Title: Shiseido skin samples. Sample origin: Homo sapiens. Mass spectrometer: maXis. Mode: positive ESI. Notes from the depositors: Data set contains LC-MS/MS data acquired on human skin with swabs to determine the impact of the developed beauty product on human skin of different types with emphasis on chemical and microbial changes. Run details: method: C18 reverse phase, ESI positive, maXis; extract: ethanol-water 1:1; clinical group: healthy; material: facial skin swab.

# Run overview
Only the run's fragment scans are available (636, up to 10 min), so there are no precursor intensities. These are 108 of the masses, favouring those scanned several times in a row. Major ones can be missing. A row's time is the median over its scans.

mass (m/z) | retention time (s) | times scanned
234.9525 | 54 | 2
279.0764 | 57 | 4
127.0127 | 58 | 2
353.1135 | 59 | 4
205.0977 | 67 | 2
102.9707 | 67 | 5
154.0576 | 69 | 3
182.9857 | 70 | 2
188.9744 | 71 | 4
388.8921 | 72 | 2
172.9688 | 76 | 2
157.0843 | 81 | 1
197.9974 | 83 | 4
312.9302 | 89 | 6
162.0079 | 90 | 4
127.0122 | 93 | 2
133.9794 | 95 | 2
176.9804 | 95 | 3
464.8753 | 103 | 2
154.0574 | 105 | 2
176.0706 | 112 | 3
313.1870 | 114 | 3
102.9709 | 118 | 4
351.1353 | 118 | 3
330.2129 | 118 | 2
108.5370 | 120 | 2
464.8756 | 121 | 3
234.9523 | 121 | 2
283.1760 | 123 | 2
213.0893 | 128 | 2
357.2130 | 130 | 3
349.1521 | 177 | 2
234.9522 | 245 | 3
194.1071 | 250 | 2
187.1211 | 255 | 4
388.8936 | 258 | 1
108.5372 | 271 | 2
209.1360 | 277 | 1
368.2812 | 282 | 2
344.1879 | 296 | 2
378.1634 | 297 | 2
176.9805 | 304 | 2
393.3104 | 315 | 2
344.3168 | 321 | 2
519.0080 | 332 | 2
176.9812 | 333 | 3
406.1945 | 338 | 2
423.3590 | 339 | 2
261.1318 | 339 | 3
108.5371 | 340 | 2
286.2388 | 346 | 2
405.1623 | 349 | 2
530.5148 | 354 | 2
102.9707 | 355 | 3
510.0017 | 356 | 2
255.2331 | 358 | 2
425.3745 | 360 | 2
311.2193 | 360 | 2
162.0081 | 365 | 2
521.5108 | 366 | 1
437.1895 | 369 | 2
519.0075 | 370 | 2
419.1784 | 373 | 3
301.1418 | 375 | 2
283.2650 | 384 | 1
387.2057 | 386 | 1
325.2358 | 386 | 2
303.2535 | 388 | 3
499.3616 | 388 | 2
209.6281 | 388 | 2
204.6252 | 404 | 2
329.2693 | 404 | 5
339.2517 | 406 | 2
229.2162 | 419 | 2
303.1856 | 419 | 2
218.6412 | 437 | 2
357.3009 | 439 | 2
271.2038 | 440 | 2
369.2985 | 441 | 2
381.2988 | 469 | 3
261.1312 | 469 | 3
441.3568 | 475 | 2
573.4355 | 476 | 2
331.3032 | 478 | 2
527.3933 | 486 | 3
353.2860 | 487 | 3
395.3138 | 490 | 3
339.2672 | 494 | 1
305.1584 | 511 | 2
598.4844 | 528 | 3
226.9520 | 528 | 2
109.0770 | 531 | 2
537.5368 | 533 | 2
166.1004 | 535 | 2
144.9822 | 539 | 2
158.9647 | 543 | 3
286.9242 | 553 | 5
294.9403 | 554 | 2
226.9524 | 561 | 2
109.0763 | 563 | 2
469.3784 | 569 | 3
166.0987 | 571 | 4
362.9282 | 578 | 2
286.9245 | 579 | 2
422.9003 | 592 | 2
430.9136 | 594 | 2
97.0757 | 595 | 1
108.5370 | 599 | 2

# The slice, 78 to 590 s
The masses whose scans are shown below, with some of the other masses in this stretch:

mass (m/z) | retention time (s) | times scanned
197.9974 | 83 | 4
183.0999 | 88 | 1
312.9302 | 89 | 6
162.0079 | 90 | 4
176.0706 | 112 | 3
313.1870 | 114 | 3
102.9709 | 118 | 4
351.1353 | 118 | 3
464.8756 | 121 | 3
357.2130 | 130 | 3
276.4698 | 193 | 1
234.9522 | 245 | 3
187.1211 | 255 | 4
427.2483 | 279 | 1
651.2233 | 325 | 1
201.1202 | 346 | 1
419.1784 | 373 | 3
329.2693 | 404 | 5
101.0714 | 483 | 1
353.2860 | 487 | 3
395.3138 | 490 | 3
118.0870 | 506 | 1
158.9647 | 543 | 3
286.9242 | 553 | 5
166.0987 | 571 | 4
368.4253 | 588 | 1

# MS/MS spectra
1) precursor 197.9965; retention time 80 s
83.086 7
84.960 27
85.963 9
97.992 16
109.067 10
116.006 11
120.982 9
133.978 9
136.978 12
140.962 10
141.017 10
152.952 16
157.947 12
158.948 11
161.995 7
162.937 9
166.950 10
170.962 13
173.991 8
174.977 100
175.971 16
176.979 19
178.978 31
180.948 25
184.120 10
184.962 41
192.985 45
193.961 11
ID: Unassigned.

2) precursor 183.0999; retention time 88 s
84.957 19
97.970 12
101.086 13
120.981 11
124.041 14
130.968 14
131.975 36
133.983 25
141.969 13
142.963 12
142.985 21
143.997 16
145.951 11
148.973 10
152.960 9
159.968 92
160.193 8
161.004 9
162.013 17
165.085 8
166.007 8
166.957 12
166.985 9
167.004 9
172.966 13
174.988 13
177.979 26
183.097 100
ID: Reads as inorganic or metal-containing ion. A better scan would help confirm this.

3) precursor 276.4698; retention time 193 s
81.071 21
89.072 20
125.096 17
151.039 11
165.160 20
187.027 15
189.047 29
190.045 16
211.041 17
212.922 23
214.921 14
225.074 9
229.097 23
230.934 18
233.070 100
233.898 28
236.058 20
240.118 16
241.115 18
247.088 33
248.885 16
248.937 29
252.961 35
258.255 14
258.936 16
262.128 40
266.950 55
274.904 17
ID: No confident match or formula.

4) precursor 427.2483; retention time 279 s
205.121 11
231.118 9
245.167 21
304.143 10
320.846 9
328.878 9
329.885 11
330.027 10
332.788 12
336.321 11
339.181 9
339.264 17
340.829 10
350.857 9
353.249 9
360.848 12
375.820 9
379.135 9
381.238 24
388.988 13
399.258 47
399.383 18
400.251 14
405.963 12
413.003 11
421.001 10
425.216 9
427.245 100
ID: Precursor loses C2H2O3 to 353.249.

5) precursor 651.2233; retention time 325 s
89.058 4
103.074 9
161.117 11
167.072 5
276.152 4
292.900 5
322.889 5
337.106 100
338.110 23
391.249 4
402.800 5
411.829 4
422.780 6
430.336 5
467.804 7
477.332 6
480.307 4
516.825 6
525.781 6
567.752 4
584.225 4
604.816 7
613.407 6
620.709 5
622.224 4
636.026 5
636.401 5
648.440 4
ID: Likely Diethylene glycol dibenzoate, O=C(OCCOCCOC(=O)c1ccccc1)c1ccccc1 (C18H18O5, [2M+Na]+). Another ion of the same compound would help confirm this.
Peak formulas, by exact mass: m/z 167.072 C9H11O3+; m/z 161.117 C8H17O3+; m/z 103.074 C5H11O2+

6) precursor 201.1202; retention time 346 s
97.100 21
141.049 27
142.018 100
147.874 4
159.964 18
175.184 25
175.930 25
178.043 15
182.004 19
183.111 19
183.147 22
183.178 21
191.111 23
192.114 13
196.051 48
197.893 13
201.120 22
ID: Precursor loses H2O to 183.111.

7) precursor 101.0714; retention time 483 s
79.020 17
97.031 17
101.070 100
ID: Ion formula probably C4H9N2O+.

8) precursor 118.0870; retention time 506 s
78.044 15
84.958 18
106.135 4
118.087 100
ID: Ion formula probably C5H12NO2+.

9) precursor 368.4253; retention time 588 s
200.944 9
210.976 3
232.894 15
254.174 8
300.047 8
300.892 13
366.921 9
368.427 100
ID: Ion formula probably C25H54N+.

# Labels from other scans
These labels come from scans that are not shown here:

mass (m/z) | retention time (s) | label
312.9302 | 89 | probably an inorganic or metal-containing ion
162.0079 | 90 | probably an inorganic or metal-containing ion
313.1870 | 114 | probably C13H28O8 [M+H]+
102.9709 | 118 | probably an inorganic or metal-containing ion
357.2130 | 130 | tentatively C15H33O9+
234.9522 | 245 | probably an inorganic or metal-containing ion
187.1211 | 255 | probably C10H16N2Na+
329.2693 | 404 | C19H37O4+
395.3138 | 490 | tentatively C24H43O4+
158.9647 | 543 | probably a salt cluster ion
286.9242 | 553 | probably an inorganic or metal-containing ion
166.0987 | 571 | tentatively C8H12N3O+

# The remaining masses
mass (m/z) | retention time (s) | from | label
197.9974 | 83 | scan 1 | unknown
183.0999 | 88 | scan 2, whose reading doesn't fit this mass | unknown
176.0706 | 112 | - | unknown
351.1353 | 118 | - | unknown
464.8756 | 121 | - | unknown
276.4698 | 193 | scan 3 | unknown
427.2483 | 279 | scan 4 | unknown
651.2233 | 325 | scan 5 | likely Diethylene glycol dibenzoate, C18H18O5 [2M+Na]+, usually a lab contaminant
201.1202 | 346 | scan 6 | unknown
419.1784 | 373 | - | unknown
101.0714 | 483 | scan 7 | tentatively C4H9N2O+
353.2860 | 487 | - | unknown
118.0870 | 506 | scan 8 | tentatively C5H12NO2+
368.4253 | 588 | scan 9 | tentatively C25H54N+